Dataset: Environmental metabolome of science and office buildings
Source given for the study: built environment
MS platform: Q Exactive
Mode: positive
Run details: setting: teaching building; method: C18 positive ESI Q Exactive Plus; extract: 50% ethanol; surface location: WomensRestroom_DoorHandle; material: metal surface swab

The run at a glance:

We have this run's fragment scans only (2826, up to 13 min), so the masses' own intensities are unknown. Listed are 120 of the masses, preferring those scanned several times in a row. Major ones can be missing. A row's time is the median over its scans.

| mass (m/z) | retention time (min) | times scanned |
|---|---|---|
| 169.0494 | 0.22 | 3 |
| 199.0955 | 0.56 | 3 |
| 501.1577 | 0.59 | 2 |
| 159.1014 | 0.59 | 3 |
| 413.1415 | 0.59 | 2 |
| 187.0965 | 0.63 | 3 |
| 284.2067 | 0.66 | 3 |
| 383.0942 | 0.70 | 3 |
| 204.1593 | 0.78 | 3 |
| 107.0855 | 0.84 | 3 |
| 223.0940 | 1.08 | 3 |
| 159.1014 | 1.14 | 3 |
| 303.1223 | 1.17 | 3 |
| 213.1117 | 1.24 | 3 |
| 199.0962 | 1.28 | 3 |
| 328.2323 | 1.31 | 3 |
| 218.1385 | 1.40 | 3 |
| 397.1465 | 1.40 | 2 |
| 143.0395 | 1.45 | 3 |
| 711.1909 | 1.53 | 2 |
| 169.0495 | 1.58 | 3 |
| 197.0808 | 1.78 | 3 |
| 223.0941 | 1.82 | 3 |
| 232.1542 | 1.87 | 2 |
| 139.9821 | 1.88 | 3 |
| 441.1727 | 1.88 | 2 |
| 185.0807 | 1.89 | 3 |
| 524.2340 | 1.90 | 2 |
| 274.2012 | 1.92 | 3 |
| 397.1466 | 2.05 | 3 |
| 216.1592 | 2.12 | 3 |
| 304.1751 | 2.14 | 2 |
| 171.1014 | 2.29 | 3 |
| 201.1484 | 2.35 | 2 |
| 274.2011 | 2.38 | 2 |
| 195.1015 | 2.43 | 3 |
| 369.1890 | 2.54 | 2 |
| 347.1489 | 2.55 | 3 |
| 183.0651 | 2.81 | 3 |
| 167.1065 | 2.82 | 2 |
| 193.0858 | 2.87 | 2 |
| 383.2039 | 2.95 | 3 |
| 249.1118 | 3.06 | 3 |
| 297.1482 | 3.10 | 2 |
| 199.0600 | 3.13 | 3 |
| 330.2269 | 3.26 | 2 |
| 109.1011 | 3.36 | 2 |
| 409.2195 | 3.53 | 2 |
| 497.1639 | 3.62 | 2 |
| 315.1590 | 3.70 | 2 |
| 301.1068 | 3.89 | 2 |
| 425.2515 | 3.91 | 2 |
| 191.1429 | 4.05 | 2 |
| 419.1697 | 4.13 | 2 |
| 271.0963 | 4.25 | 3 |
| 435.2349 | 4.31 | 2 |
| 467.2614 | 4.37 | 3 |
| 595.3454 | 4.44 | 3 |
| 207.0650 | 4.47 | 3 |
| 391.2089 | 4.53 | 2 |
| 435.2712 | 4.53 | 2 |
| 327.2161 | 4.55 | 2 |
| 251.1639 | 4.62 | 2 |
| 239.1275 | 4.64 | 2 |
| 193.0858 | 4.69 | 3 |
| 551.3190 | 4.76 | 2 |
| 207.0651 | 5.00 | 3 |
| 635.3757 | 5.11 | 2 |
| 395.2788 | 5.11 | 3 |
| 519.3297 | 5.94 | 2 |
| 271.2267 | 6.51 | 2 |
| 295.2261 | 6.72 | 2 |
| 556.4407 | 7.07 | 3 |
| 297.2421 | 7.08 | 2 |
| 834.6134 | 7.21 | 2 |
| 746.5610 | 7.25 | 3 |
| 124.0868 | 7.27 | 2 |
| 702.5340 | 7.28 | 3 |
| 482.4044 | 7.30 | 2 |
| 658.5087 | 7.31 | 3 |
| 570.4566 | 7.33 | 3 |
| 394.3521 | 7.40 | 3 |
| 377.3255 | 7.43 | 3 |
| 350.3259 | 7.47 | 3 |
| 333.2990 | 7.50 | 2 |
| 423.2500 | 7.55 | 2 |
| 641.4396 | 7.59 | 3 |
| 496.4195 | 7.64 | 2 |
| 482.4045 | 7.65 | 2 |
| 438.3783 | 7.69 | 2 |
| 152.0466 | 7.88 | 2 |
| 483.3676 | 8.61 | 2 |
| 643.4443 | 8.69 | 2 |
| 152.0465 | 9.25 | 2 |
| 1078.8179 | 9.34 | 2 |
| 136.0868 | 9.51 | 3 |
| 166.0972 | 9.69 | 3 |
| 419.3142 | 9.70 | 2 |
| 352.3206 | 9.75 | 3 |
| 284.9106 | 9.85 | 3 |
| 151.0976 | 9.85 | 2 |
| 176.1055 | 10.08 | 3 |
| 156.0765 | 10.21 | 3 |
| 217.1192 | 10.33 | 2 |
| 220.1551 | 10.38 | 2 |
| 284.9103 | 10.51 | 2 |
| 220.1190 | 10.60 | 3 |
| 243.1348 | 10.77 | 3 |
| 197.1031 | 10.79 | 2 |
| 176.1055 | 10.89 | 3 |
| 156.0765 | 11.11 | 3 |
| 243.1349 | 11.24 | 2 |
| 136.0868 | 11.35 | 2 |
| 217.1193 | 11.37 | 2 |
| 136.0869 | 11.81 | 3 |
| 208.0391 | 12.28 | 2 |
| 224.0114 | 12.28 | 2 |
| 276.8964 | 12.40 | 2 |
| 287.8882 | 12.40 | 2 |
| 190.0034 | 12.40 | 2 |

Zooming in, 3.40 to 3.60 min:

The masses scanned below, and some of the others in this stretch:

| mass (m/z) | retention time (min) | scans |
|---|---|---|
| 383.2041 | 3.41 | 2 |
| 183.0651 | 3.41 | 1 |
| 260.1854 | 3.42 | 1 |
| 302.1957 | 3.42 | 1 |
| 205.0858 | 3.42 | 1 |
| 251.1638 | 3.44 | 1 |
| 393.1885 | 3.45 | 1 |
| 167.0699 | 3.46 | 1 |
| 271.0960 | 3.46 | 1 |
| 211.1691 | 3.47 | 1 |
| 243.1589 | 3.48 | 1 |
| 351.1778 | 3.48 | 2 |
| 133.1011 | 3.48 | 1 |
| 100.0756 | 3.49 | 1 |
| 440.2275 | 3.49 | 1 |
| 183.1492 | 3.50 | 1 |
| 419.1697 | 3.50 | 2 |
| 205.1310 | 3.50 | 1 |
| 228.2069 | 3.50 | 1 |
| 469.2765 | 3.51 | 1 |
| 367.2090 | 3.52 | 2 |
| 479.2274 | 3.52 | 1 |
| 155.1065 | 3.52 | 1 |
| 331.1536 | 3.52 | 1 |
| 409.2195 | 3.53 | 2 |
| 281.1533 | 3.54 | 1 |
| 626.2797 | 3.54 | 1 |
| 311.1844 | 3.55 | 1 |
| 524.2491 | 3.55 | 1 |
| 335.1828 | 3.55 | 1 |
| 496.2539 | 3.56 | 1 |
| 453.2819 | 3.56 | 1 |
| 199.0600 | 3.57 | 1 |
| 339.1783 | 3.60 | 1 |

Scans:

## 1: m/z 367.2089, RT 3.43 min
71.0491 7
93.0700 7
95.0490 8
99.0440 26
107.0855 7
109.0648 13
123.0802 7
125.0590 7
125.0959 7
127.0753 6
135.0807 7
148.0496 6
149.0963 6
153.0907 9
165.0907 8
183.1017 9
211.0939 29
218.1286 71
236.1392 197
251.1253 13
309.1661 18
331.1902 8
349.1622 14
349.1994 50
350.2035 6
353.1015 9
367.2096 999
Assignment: Composition C18H32NaO6+; not identified further.

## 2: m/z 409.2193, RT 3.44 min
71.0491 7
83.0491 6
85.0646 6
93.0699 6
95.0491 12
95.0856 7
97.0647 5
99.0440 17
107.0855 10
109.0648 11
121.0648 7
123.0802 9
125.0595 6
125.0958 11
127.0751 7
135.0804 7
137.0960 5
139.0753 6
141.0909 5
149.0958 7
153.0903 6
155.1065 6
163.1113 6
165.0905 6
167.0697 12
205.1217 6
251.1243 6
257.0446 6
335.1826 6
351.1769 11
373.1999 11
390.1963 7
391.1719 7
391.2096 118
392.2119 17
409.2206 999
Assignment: Ion C20H34NaO7+, likely [M+Na]+ of C20H34O7; structure open. Confidence 0.82.
Annotated peaks:
71.0491 = C4H7O+
83.0491 = C5H7O+
85.0646 = C5H9O+
93.0699 = C7H9+
95.0491 = C6H7O+
95.0856 = C7H11+
97.0647 = C6H9O+
99.0440 = C5H7O2+
107.0855 = C8H11+
109.0648 = C7H9O+
121.0648 = C8H9O+
125.0595 = C7H9O2+
127.0751 = C7H11O2+
135.0804 = C9H11O+
137.0960 = C9H13O+
139.0753 = C8H11O2+
141.0909 = C8H13O2+
149.0958 = C10H13O+
153.0903 = C9H13O2+
155.1065 = C9H15O2+
163.1113 = C11H15O+
165.0905 = C10H13O2+
167.0697 = C9H11O3+
205.1217 = C13H17O2+
251.1243 = C12H20NaO4+
335.1826 = C17H28NaO5+
351.1769 = C17H28NaO6+
391.2096 = C20H32NaO6+
409.2206 = precursor

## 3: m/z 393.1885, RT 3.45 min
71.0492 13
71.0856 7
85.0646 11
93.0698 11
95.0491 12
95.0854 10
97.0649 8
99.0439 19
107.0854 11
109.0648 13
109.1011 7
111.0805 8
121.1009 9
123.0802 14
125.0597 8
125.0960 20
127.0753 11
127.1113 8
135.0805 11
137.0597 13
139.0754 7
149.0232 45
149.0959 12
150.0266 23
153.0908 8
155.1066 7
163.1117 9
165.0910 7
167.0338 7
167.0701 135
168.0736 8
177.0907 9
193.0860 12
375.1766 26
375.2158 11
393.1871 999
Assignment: Best ion formula, uncertain: C19H30NaO7+. Another ion of the same compound would help confirm this. Confidence 0.67.
Annotated peaks:
71.0492 = C4H7O+
71.0856 = C5H11+
85.0646 = C5H9O+
93.0698 = C7H9+
95.0491 = C6H7O+
95.0854 = C7H11+
97.0649 = C6H9O+
99.0439 = C5H7O2+
107.0854 = C8H11+
109.0648 = C7H9O+
109.1011 = C8H13+
111.0805 = C7H11O+
125.0597 = C7H9O2+
127.0753 = C7H11O2+
127.1113 = C8H15O+
135.0805 = C9H11O+
137.0597 = C8H9O2+
139.0754 = C8H11O2+
149.0232 = C8H5O3+
149.0959 = C10H13O+
153.0908 = C9H13O2+
155.1066 = C9H15O2+
163.1117 = C11H15O+
165.0910 = C10H13O2+
167.0338 = C8H7O4+
167.0701 = C9H11O3+
177.0907 = C11H13O2+
193.0860 = C11H13O3+
375.1766 = C19H28NaO6+
393.1871 = precursor

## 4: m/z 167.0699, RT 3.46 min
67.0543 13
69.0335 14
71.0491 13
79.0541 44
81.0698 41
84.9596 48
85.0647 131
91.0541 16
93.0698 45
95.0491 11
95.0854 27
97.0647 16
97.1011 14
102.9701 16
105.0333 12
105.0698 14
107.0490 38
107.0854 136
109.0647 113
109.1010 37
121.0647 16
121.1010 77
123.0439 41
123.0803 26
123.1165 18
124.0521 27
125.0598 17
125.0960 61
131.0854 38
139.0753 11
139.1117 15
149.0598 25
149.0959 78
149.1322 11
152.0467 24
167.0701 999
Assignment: Ion C9H11O3+, likely [M+H]+ of C9H10O3; structure open. Confidence 0.84.
Annotated peaks:
67.0543 = C5H7+
69.0335 = C4H5O+
71.0491 = C4H7O+
79.0541 = C6H7+
81.0698 = C6H9+
85.0647 = C5H9O+
91.0541 = C7H7+
93.0698 = C7H9+
95.0491 = C6H7O+
95.0854 = C7H11+
97.0647 = C6H9O+
105.0333 = C7H5O+
105.0698 = C8H9+
107.0490 = C7H7O+
109.0647 = C7H9O+
121.0647 = C8H9O+
123.0439 = C7H7O2+
124.0521 = C7H8O2+•
125.0598 = C7H9O2+
139.0753 = C8H11O2+
149.0598 = C9H9O2+
152.0467 = C8H8O3+•
167.0701 = precursor

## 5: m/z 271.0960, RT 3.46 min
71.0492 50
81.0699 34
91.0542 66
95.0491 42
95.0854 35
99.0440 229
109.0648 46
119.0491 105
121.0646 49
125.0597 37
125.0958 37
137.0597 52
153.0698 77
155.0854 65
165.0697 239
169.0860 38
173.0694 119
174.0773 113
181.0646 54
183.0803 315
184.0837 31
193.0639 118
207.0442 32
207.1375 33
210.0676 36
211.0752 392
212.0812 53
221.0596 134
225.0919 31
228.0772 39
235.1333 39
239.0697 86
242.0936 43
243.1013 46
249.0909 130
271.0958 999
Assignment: Tentatively COc1cc(C=Cc2ccc(O)c(C=O)c2)ccc1O or a related isomer (C16H14O4, [M+H]+). Confidence 0.50.
Annotated peaks:
71.0492 = C4H7O+
81.0699 = C6H9+
91.0542 = C7H7+
95.0491 = C6H7O+
99.0440 = C5H7O2+
109.0648 = C7H9O+
119.0491 = C8H7O+
121.0646 = C8H9O+
125.0597 = C7H9O2+
137.0597 = C8H9O2+
153.0698 = C12H9+
155.0854 = C12H11+
165.0697 = C13H9+
181.0646 = C13H9O+
183.0803 = C13H11O+
193.0639 = C14H9O+
211.0752 = C14H11O2+
221.0596 = C15H9O2+
239.0697 = C15H11O3+
242.0936 = C15H14O3+•
243.1013 = C15H15O3+
271.0958 = precursor
Possible structures for C16H14O4 [M+H]+ (probability):
0.12 COc1cc(C=Cc2ccc(O)c(C=O)c2)ccc1O
0.05 COc1cc(C=Cc2ccc(O)cc2)cc(C=O)c1O (in silico)
0.83 something else

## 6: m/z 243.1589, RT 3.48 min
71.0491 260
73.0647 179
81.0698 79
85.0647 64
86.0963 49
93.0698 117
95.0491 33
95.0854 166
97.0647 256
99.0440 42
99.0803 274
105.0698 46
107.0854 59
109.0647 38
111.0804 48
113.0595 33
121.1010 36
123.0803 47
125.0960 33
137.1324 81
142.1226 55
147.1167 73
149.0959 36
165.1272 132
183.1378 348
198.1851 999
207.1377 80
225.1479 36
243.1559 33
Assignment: Ion C13H23O4+, likely [M+H]+ of C13H22O4; structure open. Confidence 0.94.
Annotated peaks:
71.0491 = C4H7O+
73.0647 = C4H9O+
81.0698 = C6H9+
85.0647 = C5H9O+
93.0698 = C7H9+
95.0854 = C7H11+
97.0647 = C6H9O+
99.0440 = C5H7O2+
99.0803 = C6H11O+
105.0698 = C8H9+
107.0854 = C8H11+
111.0804 = C7H11O+
137.1324 = C10H17+
147.1167 = C11H15+
165.1272 = C11H17O+
183.1378 = C11H19O2+
207.1377 = C13H19O2+
243.1559 = precursor

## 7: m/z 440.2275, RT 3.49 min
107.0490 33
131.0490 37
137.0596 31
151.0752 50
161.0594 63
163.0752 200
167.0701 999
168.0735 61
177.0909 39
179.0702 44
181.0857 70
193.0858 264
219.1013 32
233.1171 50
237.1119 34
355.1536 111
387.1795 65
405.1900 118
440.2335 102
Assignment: [M+NH4]+ of C22H30O8; best candidate, uncertain: 5,5'-Dimethoxysecoisolariciresinol, COc1cc(CC(CO)C(CO)Cc2cc(OC)c(O)c(OC)c2)cc(OC)c1O. Confidence 0.53.
Annotated peaks:
151.0752 = C9H11O2+
161.0594 = C10H9O2+
163.0752 = C10H11O2+
167.0701 = C9H11O3+
179.0702 = C10H11O3+
181.0857 = C10H13O3+
193.0858 = C11H13O3+
233.1171 = C14H17O3+
355.1536 = C21H23O5+
387.1795 = C22H27O6+
405.1900 = C22H29O7+
Possible structures for C22H30O8 [M+NH4]+ (probability):
0.53 5,5'-Dimethoxysecoisolariciresinol, COc1cc(CC(CO)C(CO)Cc2cc(OC)c(O)c(OC)c2)cc(OC)c1O
0.47 something else

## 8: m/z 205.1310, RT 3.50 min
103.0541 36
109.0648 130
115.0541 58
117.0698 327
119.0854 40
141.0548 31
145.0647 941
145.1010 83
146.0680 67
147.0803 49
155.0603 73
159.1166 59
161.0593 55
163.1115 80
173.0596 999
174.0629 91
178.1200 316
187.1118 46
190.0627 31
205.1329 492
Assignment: Best ion formula, uncertain: C10H18N2NaO+. This scan alone may not settle the call. Some main peaks are unassigned, so the spectrum may be mixed.

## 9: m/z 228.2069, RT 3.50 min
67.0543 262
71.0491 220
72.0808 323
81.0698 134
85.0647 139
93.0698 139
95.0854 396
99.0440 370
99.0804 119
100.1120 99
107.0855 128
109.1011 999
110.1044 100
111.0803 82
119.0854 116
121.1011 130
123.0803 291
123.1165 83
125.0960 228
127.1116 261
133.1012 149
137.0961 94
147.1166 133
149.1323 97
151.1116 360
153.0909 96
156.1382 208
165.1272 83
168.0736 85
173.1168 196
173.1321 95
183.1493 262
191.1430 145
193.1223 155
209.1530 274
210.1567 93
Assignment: Best ion formula, uncertain: C12H26N3O+. This spectrum alone may not be enough to confirm it. Confidence 0.80.
Annotated peaks:
67.0543 = C5H7+
71.0491 = C4H7O+
72.0808 = C4H10N+
81.0698 = C6H9+
85.0647 = C5H9O+
93.0698 = C7H9+
95.0854 = C7H11+
99.0804 = C6H11O+
100.1120 = C6H14N+
107.0855 = C8H11+
109.1011 = C8H13+
111.0803 = C7H11O+
119.0854 = C9H11+
123.1165 = C9H15+
127.1116 = C8H15O+
149.1323 = C11H17+
156.1382 = C9H18NO+
183.1493 = C10H19N2O+

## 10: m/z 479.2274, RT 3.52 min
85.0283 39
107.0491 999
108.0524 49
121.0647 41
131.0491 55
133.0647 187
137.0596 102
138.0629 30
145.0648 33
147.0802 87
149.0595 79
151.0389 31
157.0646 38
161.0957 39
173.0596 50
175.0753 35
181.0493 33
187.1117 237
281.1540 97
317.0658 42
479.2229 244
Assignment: Tentatively OCC1OC(OC(CCc2ccc(O)cc2)CC(O)CCc2ccc(O)cc2)C(O)C(O)C1O or a related isomer (C25H34O9, [M+H]+). Confidence 0.52.
Annotated peaks:
107.0491 = C7H7O+
121.0647 = C8H9O+
131.0491 = C9H7O+
133.0647 = C9H9O+
137.0596 = C8H9O2+
147.0802 = C10H11O+
149.0595 = C9H9O2+
173.0596 = C11H9O2+
187.1117 = C13H15O+
281.1540 = C19H21O2+
479.2229 = precursor
Possible structures for C25H34O9 [M+H]+ (probability):
0.19 OCC1OC(OC(CCc2ccc(O)cc2)CC(O)CCc2ccc(O)cc2)C(O)C(O)C1O
0.81 something else

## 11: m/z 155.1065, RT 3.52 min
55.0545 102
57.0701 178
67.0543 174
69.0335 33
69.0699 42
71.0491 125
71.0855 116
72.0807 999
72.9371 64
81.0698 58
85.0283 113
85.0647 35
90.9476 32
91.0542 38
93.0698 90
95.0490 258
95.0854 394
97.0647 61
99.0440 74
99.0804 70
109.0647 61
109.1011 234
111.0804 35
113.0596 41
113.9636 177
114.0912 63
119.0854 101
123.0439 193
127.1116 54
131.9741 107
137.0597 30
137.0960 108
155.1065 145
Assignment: Ion C9H15O2+, likely [M+H]+ of C9H14O2; structure open. Confidence 0.82.
Annotated peaks:
55.0545 = C4H7+
57.0701 = C4H9+
67.0543 = C5H7+
69.0699 = C5H9+
71.0491 = C4H7O+
71.0855 = C5H11+
81.0698 = C6H9+
85.0283 = C4H5O2+
93.0698 = C7H9+
95.0490 = C6H7O+
95.0854 = C7H11+
97.0647 = C6H9O+
99.0440 = C5H7O2+
99.0804 = C6H11O+
109.0647 = C7H9O+
109.1011 = C8H13+
113.0596 = C6H9O2+
119.0854 = C9H11+
127.1116 = C8H15O+
137.0960 = C9H13O+
155.1065 = precursor

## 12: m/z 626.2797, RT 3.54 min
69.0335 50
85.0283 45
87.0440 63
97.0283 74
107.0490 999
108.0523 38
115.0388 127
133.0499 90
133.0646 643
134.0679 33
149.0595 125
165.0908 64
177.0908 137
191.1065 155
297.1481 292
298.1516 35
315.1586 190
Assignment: Ion C30H44NO13+, likely [M+NH4]+ of C30H40O13; structure open. Confidence 1.00. Likely class: Diarylheptanoids.
Annotated peaks:
69.0335 = C4H5O+
85.0283 = C4H5O2+
87.0440 = C4H7O2+
97.0283 = C5H5O2+
107.0490 = C7H7O+
115.0388 = C5H7O3+
133.0499 = C5H9O4+
133.0646 = C9H9O+
149.0595 = C9H9O2+
165.0908 = C10H13O2+
177.0908 = C11H13O2+
191.1065 = C12H15O2+
297.1481 = C19H21O3+
315.1586 = C19H23O4+
Possible structures for C30H40O13 [M+NH4]+ (probability):
0.05 O=C(CCc1ccc(O)cc1)CC(CCc1ccc(O)cc1)OC1OC(CO)C(O)C(O)C1OC1OCC(O)(CO)C1O
0.04 O=C(CCc1ccc(O)cc1)CC(CCc1ccc(O)cc1)OC1OC(COC2OC(CO)C(O)C2O)C(O)C(O)C1O
0.04 O=C(CCc1ccc(O)cc1)CC(CCc1ccc(O)cc1)OC1OC(COC2OCC(O)(CO)C2O)C(O)C(O)C1O
0.03 O=C(CCc1ccc(O)cc1)CC(CCc1ccc(O)cc1)OC1OCC(O)C(OC2OC(CO)C(O)C(O)C2O)C1O
0.84 something else

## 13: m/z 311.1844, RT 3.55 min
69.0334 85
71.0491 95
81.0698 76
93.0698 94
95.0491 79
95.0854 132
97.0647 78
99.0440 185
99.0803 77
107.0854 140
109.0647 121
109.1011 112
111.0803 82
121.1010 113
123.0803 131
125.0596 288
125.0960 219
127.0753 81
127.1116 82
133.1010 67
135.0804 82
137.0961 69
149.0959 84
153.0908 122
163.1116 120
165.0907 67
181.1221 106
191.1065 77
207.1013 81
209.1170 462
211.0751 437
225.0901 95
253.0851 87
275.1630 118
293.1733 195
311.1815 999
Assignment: Probably not a sample metabolite as such: calcium adduct ion, CaC11H31N2O5+. Confidence 0.59.

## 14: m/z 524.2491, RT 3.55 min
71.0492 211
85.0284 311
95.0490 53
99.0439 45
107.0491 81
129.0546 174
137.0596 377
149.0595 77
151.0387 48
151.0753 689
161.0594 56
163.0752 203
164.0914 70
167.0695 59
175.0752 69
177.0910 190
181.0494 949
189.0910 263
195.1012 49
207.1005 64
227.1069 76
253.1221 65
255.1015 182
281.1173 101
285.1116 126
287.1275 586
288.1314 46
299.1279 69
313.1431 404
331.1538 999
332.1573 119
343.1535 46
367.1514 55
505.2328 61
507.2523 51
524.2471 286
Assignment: Tentatively COc1ccc(C2Oc3c(OC)cc(CCCO)cc3C2COC2OC(C)C(O)C(O)C2O)cc1O or a related isomer (C26H34O10, [M+NH4]+). Confidence 0.52. Likely class: 2-arylbenzofuran flavonoids.
Annotated peaks:
71.0492 = C4H7O+
85.0284 = C4H5O2+
95.0490 = C6H7O+
99.0439 = C5H7O2+
107.0491 = C7H7O+
129.0546 = C6H9O3+
137.0596 = C8H9O2+
149.0595 = C9H9O2+
151.0387 = C8H7O3+
151.0753 = C9H11O2+
161.0594 = C10H9O2+
163.0752 = C10H11O2+
164.0914 = C6H14NO4+
167.0695 = C9H11O3+
175.0752 = C11H11O2+
177.0910 = C11H13O2+
181.0494 = C9H9O4+
189.0910 = C12H13O2+
195.1012 = C11H15O3+
207.1005 = C12H15O3+
227.1069 = C15H15O2+
253.1221 = C17H17O2+
255.1015 = C16H15O3+
281.1173 = C18H17O3+
285.1116 = C17H17O4+
287.1275 = C17H19O4+
299.1279 = C18H19O4+
313.1431 = C19H21O4+
331.1538 = C19H23O5+
343.1535 = C20H23O5+
524.2471 = precursor

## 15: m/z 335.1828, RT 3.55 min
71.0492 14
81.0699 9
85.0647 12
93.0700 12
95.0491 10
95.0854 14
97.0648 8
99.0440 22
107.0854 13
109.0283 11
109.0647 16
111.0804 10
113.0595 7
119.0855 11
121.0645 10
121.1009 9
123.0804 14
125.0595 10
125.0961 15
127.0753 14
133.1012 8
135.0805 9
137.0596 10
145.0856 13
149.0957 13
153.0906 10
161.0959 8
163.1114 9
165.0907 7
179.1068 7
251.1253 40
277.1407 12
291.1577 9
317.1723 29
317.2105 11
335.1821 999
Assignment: Ion C17H28NaO5+, likely [M+Na]+ of C17H28O5; structure open. This scan alone may not settle the call. Confidence 0.83.
Annotated peaks:
71.0492 = C4H7O+
81.0699 = C6H9+
85.0647 = C5H9O+
93.0700 = C7H9+
95.0491 = C6H7O+
95.0854 = C7H11+
97.0648 = C6H9O+
99.0440 = C5H7O2+
107.0854 = C8H11+
109.0283 = C6H5O2+
109.0647 = C7H9O+
111.0804 = C7H11O+
113.0595 = C6H9O2+
119.0855 = C9H11+
121.0645 = C8H9O+
125.0595 = C7H9O2+
127.0753 = C7H11O2+
133.1012 = C10H13+
135.0805 = C9H11O+
137.0596 = C8H9O2+
145.0856 = C7H13O3+
149.0957 = C10H13O+
153.0906 = C9H13O2+
161.0959 = C11H13O+
163.1114 = C11H15O+
165.0907 = C10H13O2+
179.1068 = C11H15O2+
251.1253 = C12H20NaO4+
277.1407 = C14H22NaO4+
317.1723 = C17H26NaO4+
335.1821 = precursor

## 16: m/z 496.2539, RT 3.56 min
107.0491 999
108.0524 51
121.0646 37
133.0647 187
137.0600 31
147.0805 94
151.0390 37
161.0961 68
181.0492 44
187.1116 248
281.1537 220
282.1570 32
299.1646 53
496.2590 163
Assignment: Comes out with scan 10, and together they fit one molecule, C25H34O9, as [M+H]+ there and [M+NH4]+ here. Tentatively OCC1OC(OC(CCc2ccc(O)cc2)CC(O)CCc2ccc(O)cc2)C(O)C(O)C1O or a related isomer (C25H34O9, [M+NH4]+). Confidence 0.51.
Annotated peaks:
107.0491 = C7H7O+
133.0647 = C9H9O+
147.0805 = C10H11O+
161.0961 = C11H13O+
181.0492 = C9H9O4+
187.1116 = C13H15O+
299.1646 = C19H23O3+
496.2590 = precursor

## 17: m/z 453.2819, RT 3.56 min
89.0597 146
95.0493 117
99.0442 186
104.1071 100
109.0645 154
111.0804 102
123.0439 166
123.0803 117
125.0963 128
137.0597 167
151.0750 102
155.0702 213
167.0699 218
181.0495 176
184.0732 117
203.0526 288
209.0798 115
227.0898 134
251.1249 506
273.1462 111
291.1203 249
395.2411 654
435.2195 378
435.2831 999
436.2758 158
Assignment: Best ion formula, uncertain: C23H42NaO7+. This scan alone may not settle the call. Confidence 0.72.
Annotated peaks:
89.0597 = C4H9O2+
95.0493 = C6H7O+
99.0442 = C5H7O2+
109.0645 = C7H9O+
111.0804 = C7H11O+
123.0439 = C7H7O2+
137.0597 = C8H9O2+
151.0750 = C9H11O2+
155.0702 = C8H11O3+
167.0699 = C9H11O3+
181.0495 = C9H9O4+
203.0526 = C6H12NaO6+
209.0798 = C11H13O4+
251.1249 = C12H20NaO4+

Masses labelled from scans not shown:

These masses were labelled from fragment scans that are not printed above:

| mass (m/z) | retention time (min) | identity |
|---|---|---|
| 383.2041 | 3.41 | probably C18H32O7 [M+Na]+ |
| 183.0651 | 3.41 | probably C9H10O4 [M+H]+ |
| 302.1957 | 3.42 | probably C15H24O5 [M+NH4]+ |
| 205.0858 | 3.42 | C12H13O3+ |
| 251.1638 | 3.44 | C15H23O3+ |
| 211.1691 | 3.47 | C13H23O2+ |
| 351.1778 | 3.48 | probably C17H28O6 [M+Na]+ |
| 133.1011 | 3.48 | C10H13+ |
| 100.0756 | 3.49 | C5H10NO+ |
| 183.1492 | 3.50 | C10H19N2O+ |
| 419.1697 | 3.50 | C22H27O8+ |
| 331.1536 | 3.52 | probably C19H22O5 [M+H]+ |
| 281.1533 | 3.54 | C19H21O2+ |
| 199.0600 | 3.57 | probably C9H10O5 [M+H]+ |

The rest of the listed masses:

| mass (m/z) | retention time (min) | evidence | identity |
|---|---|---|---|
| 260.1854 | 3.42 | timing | probably [M+NH4]+ of the molecule that gives 243.1589 (C13H22O4) |
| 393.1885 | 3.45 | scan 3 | tentatively C19H30NaO7+ |
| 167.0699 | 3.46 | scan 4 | probably C9H10O3 [M+H]+ |
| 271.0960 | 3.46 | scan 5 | tentatively COc1cc(C=Cc2ccc(O)c(C=O)c2)ccc1O or an isomer, C16H14O4 [M+H]+ |
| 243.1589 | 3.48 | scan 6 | probably C13H22O4 [M+H]+ |
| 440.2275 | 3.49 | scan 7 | tentatively 5,5'-Dimethoxysecoisolariciresinol, C22H30O8 [M+NH4]+ |
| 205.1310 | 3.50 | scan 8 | tentatively C10H18N2NaO+ (the spectrum may be mixed) |
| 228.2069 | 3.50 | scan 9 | tentatively C12H26N3O+ |
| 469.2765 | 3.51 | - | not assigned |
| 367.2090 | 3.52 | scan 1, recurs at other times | probably C18H32NaO6+ (perhaps background, or a peak's tail) |
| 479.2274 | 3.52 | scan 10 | tentatively OCC1OC(OC(CCc2ccc(O)cc2)CC(O)CCc2ccc(O)cc2)C(O)C(O)C1O or an isomer, C25H34O9 [M+H]+ |
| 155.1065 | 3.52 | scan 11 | probably C9H14O2 [M+H]+ |
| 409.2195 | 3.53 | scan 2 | probably C20H34O7 [M+Na]+ |
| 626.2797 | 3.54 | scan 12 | probably C30H40O13 [M+NH4]+ |
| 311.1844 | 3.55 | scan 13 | probably a calcium adduct ion |
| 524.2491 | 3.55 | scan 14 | tentatively COc1ccc(C2Oc3c(OC)cc(CCCO)cc3C2COC2OC(C)C(O)C(O)C2O)cc1O or an isomer, C26H34O10 [M+NH4]+ |
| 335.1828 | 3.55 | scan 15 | probably C17H28O5 [M+Na]+ |
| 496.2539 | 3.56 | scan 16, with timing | probably [M+NH4]+ of the molecule that gives 479.2274 (C25H34O9) |
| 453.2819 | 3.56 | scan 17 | tentatively C23H42NaO7+ |
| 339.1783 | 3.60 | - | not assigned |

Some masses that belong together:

- At 3.48 min, 2 masses probably come from one molecule, C13H22O4: 243.1589 [M+H]+ and 260.1854 [M+NH4]+.
- At 3.52 min, 2 masses probably come from one molecule, tentatively OCC1OC(OC(CCc2ccc(O)cc2)CC(O)CCc2ccc(O)cc2)C(O)C(O)C1O or an isomer (C25H34O9): 479.2274 [M+H]+ and 496.2539 [M+NH4]+.